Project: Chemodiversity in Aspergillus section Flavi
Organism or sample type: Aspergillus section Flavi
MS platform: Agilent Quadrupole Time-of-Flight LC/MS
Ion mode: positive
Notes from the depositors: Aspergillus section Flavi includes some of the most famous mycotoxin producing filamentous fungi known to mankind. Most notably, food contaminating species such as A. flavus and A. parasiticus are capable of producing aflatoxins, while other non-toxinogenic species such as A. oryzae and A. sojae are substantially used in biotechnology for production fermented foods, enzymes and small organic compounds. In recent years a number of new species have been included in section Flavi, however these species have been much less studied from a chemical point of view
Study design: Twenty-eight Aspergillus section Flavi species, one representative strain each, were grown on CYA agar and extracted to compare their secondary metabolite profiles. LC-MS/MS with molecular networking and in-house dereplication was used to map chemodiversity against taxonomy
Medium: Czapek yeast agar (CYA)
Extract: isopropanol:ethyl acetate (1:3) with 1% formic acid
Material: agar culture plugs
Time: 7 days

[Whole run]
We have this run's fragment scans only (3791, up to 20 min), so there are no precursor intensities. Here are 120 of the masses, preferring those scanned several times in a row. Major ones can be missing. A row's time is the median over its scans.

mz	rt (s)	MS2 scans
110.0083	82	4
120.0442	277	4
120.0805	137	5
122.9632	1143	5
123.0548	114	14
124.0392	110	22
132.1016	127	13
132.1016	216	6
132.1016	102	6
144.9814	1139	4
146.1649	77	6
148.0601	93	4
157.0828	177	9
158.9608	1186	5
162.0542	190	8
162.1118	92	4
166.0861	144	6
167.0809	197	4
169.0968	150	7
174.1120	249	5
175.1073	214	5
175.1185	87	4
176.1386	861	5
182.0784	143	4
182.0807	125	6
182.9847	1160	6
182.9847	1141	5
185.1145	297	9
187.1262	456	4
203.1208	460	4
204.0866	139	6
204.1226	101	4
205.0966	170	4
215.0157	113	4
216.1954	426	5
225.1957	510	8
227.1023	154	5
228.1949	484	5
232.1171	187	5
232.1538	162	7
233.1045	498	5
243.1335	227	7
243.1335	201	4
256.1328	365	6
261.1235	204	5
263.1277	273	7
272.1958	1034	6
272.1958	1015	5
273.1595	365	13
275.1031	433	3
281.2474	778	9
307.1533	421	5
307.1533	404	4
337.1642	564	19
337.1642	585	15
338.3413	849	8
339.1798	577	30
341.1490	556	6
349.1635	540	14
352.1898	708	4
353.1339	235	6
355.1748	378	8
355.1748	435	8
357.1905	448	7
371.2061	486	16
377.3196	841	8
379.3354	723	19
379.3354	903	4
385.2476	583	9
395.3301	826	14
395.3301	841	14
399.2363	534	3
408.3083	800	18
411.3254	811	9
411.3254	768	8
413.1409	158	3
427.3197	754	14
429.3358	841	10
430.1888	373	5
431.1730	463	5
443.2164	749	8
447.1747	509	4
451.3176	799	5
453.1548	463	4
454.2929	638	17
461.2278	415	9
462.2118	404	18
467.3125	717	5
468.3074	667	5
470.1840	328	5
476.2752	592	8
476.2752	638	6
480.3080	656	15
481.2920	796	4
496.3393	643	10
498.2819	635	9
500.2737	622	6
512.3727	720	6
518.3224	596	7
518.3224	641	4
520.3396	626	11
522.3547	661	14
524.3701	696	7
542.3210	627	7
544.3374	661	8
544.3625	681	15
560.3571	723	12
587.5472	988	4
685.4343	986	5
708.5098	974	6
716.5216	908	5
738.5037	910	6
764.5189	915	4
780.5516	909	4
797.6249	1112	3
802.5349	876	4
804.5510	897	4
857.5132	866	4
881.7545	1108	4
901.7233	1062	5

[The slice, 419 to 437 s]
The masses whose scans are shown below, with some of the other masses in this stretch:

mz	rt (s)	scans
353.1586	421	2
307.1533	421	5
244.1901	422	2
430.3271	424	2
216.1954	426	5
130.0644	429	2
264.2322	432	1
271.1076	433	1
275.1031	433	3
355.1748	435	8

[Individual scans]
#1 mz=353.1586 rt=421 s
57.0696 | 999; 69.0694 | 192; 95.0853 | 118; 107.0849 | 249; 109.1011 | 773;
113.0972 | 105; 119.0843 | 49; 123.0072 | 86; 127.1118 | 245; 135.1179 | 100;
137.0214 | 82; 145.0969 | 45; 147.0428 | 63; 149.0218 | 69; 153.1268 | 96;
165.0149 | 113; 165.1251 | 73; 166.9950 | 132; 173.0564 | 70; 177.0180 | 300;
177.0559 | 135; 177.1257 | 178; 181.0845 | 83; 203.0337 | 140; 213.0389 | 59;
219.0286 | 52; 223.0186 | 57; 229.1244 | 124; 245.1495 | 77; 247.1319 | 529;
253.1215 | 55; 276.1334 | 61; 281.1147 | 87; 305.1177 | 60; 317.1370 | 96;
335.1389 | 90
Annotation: Best ion formula, uncertain: C18H25O7+.
Assigned peaks: 57.0696 = C4H9+; 69.0694 = C5H9+; 95.0853 = C7H11+; 107.0849 = C8H11+; 109.1011 = C8H13+; 119.0843 = C9H11+; 127.1118 = C8H15O+; 147.0428 = C9H7O2+; 153.1268 = C10H17O+; 177.0180 = C9H5O4+; 181.0845 = C10H13O3+; 213.0389 = C9H9O6+; 247.1319 = C15H19O3+; 253.1215 = C17H17O2+; 317.1370 = C18H21O5+ (loss of 2 H2O)

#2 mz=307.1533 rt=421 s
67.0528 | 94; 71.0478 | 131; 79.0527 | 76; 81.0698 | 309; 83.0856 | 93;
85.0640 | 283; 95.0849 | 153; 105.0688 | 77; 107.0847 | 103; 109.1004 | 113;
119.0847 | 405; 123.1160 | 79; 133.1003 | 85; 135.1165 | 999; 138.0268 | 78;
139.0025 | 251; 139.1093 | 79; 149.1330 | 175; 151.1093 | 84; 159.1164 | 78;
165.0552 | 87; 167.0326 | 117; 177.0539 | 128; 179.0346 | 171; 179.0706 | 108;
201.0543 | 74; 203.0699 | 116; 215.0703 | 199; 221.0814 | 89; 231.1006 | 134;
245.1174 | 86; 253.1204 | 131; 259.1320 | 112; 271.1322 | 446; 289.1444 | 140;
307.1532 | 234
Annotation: Composition C17H23O5+; not identified further.
Assigned peaks: 81.0698 = C6H9+; 83.0856 = C6H11+; 85.0640 = C5H9O+; 95.0849 = C7H11+; 105.0688 = C8H9+; 107.0847 = C8H11+; 109.1004 = C8H13+; 119.0847 = C9H11+; 123.1160 = C9H15+; 133.1003 = C10H13+; 135.1165 = C10H15+; 149.1330 = C11H17+; 159.1164 = C12H15+; 167.0326 = C8H7O4+; 177.0539 = C10H9O3+; 179.0706 = C10H11O3+; 203.0699 = C12H11O3+; 231.1006 = C14H15O3+ (loss of C3H8O2); 245.1174 = C15H17O3+ (loss of C2H6O2); 259.1320 = C16H19O3+ (loss of CH4O2); 271.1322 = C17H19O3+ (loss of 2 H2O); 307.1532 = C17H23O5+ (precursor)

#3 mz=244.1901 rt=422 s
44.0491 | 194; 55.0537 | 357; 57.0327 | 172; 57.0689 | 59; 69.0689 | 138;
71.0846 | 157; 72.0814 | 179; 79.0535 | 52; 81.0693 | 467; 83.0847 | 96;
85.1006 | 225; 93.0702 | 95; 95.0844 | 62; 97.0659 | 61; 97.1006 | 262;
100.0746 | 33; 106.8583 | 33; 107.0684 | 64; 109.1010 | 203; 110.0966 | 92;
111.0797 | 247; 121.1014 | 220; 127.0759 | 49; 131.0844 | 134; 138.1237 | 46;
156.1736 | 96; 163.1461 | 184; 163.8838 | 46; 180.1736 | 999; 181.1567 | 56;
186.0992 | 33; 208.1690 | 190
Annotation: Composition C13H26NO3+; not identified further.
Assigned peaks: 44.0491 = C2H6N+; 55.0537 = C4H7+; 57.0327 = C3H5O+; 57.0689 = C4H9+; 69.0689 = C5H9+; 71.0846 = C5H11+; 72.0814 = C4H10N+; 79.0535 = C6H7+; 81.0693 = C6H9+; 83.0847 = C6H11+; 85.1006 = C6H13+; 93.0702 = C7H9+; 95.0844 = C7H11+; 97.1006 = C7H13+; 109.1010 = C8H13+; 110.0966 = C7H12N+; 111.0797 = C7H11O+; 121.1014 = C9H13+; 127.0759 = C7H11O2+; 131.0844 = C10H11+; 156.1736 = C10H22N+ (loss of C3H4O3); 180.1736 = C12H22N+ (loss of CH2O2 + H2O); 208.1690 = C13H22NO+ (loss of 2 H2O)

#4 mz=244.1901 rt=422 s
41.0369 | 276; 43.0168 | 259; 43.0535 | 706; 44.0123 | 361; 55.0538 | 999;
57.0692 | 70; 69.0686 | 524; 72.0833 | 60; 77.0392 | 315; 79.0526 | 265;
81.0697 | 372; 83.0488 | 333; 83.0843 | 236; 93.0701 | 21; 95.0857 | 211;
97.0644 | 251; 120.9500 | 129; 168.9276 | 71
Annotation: C13H26NO3+; most likely C13H25NO3 as [M+H]+. No structure assigned.
Candidates for C13H25NO3 [M+H]+, with the chance of each: 13-amino-13-oxotridecanoic acid, NC(=O)CCCCCCCCCCCC(=O)O (in silico) (0.14); none of these (0.86)
Assigned peaks: 43.0168 = C2H3O+; 43.0535 = C3H7+; 44.0123 = CH2NO+; 55.0538 = C4H7+; 57.0692 = C4H9+; 77.0392 = C6H5+; 81.0697 = C6H9+; 83.0488 = C5H7O+; 83.0843 = C6H11+; 95.0857 = C7H11+; 97.0644 = C6H9O+

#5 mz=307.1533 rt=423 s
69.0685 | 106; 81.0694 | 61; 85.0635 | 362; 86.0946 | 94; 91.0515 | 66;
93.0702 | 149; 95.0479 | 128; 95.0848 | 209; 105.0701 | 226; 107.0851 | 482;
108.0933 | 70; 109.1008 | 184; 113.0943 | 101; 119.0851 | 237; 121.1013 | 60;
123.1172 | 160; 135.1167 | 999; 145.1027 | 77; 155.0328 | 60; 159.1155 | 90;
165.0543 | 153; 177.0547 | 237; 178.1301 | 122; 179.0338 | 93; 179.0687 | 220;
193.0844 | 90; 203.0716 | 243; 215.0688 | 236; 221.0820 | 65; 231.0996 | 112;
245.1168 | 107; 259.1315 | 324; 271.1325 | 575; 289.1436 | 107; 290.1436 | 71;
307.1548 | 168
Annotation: Composition C17H23O5+; not identified further.
Assigned peaks: 81.0694 = C6H9+; 93.0702 = C7H9+; 95.0479 = C6H7O+; 95.0848 = C7H11+; 105.0701 = C8H9+; 107.0851 = C8H11+; 109.1008 = C8H13+; 119.0851 = C9H11+; 121.1013 = C9H13+; 123.1172 = C9H15+; 135.1167 = C10H15+; 155.0328 = C7H7O4+; 159.1155 = C12H15+; 165.0543 = C9H9O3+; 177.0547 = C10H9O3+; 179.0338 = C9H7O4+; 245.1168 = C15H17O3+ (loss of C2H6O2); 259.1315 = C16H19O3+ (loss of CH4O2); 271.1325 = C17H19O3+ (loss of 2 H2O); 289.1436 = C17H21O4+ (loss of H2O); 307.1548 = C17H23O5+ (precursor)

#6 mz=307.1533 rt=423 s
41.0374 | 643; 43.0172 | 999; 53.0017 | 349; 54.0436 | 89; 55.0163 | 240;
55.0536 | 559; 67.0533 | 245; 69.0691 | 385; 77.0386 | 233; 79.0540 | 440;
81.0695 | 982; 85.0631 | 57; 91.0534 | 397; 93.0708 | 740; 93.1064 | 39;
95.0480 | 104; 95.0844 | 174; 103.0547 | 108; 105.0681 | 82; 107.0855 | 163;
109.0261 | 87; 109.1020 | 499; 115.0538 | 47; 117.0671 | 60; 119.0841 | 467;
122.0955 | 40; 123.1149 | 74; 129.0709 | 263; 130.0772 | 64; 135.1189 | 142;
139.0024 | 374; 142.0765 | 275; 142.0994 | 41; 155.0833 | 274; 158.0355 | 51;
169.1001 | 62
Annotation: Composition C17H23O5+; not identified further.
Assigned peaks: 43.0172 = C2H3O+; 53.0017 = C3HO+; 55.0536 = C4H7+; 67.0533 = C5H7+; 69.0691 = C5H9+; 77.0386 = C6H5+; 79.0540 = C6H7+; 81.0695 = C6H9+; 91.0534 = C7H7+; 95.0480 = C6H7O+; 95.0844 = C7H11+; 103.0547 = C8H7+; 107.0855 = C8H11+; 115.0538 = C9H7+; 142.0765 = C11H10+•; 169.1001 = C13H13+

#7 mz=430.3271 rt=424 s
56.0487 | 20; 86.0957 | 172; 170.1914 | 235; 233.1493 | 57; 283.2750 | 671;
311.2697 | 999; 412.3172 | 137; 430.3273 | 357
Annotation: Best ion formula, uncertain: C22H44N3O5+. A better scan would help confirm this.
Assigned peaks: 86.0957 = C5H12N+; 233.1493 = C10H21N2O4+; 311.2697 = C18H35N2O2+; 412.3172 = C22H42N3O4+ (loss of H2O); 430.3273 = C22H44N3O5+ (precursor)

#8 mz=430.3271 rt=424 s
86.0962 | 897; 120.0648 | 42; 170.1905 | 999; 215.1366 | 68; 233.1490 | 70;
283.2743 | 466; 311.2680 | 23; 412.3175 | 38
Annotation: Best ion formula, uncertain: C22H44N3O5+.
Assigned peaks: 86.0962 = C5H12N+; 120.0648 = C4H10NO3+; 170.1905 = C11H24N+; 233.1490 = C10H21N2O4+; 283.2743 = C17H35N2O+

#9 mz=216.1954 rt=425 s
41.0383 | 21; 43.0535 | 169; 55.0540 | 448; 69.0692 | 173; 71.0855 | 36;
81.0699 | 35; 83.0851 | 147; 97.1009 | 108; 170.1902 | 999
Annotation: C12H26NO2+; most likely C12H25NO2 as [M+H]+. No structure assigned.
Candidates for C12H25NO2 [M+H]+, with the chance of each: 2-aminododecanoic acid, CCCCCCCCCCC(N)C(=O)O (0.46); CC(C)CCCCCCCC(N)C(=O)O (in silico) (0.08); none of these (0.46)
Assigned peaks: 43.0535 = C3H7+; 55.0540 = C4H7+; 69.0692 = C5H9+; 83.0851 = C6H11+; 97.1009 = C7H13+; 170.1902 = C11H24N+ (loss of CH2O2)

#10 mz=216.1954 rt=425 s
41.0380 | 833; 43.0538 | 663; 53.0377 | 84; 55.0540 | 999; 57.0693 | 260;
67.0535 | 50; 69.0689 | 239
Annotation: Composition C12H26NO2+; not identified further.
Assigned peaks: 41.0380 = C3H5+; 43.0538 = C3H7+; 53.0377 = C4H5+; 55.0540 = C4H7+; 57.0693 = C4H9+; 67.0535 = C5H7+; 69.0689 = C5H9+

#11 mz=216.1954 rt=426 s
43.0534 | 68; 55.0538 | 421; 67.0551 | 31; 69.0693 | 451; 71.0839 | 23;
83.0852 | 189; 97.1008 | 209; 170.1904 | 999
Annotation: C12H26NO2+; most likely C12H25NO2 as [M+H]+. No structure assigned.
Candidates for C12H25NO2 [M+H]+, with the chance of each: 2-aminododecanoic acid, CCCCCCCCCCC(N)C(=O)O (0.46); CC(C)CCCCCCCC(N)C(=O)O (in silico) (0.08); none of these (0.46)
Assigned peaks: 43.0534 = C3H7+; 55.0538 = C4H7+; 69.0693 = C5H9+; 83.0852 = C6H11+; 97.1008 = C7H13+; 170.1904 = C11H24N+ (loss of CH2O2)

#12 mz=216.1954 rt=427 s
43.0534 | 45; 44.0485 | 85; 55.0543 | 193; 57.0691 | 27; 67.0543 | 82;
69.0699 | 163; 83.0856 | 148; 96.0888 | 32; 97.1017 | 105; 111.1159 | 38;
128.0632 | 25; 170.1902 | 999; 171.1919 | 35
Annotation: C12H26NO2+; most likely C12H25NO2 as [M+H]+. No structure assigned.
Candidates for C12H25NO2 [M+H]+, with the chance of each: 2-aminododecanoic acid, CCCCCCCCCCC(N)C(=O)O (0.46); CC(C)CCCCCCCC(N)C(=O)O (in silico) (0.08); none of these (0.46)
Assigned peaks: 43.0534 = C3H7+; 44.0485 = C2H6N+; 55.0543 = C4H7+; 67.0543 = C5H7+; 69.0699 = C5H9+; 83.0856 = C6H11+; 97.1017 = C7H13+; 170.1902 = C11H24N+ (loss of CH2O2)

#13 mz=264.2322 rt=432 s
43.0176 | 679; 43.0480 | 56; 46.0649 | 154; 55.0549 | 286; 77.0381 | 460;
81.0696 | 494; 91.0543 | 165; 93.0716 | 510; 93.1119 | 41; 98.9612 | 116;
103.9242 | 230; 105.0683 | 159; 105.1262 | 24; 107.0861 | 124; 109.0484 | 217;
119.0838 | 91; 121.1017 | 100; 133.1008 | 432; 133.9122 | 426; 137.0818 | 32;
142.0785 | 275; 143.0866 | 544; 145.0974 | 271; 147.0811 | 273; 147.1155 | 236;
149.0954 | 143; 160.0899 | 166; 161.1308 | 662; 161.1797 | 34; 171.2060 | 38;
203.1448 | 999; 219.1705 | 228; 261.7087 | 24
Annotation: C17H30NO+; most likely C17H29NO as [M+H]+. No structure assigned. Much of the strong signal is not assigned to this ion.

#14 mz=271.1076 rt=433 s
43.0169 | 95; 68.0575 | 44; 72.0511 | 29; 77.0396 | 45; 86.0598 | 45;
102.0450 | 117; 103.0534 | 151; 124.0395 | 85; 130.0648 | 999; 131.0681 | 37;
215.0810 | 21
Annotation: Best ion formula, uncertain: C15H15N2O3+.
Assigned peaks: 43.0169 = C2H3O+; 86.0598 = C4H8NO+; 103.0534 = C8H7+; 124.0395 = C6H6NO2+; 130.0648 = C9H8N+

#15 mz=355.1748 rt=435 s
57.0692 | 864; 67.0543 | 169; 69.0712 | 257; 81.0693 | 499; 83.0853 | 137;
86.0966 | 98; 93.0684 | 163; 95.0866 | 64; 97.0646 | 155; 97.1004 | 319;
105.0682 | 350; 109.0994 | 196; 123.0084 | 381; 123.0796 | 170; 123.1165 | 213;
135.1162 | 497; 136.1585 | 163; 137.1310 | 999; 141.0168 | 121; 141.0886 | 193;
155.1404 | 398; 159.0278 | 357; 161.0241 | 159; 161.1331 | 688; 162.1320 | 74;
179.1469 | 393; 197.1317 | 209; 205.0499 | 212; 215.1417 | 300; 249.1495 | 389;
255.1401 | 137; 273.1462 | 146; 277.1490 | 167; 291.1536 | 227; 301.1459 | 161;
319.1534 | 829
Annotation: Best ion formula, uncertain: C18H27O7+. A better scan would help confirm this.

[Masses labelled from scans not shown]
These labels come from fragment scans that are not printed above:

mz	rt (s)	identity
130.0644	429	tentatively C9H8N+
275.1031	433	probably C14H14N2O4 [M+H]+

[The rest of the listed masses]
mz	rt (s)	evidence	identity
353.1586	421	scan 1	tentatively C18H25O7+
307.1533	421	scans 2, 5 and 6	C17H23O5+
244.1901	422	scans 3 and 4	probably C13H25NO3 [M+H]+
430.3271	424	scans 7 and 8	tentatively C22H44N3O5+
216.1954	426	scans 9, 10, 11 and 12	probably C12H25NO2 [M+H]+
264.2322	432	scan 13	probably C17H29NO [M+H]+ (the spectrum may be mixed)
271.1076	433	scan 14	tentatively C15H15N2O3+
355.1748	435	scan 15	tentatively C18H27O7+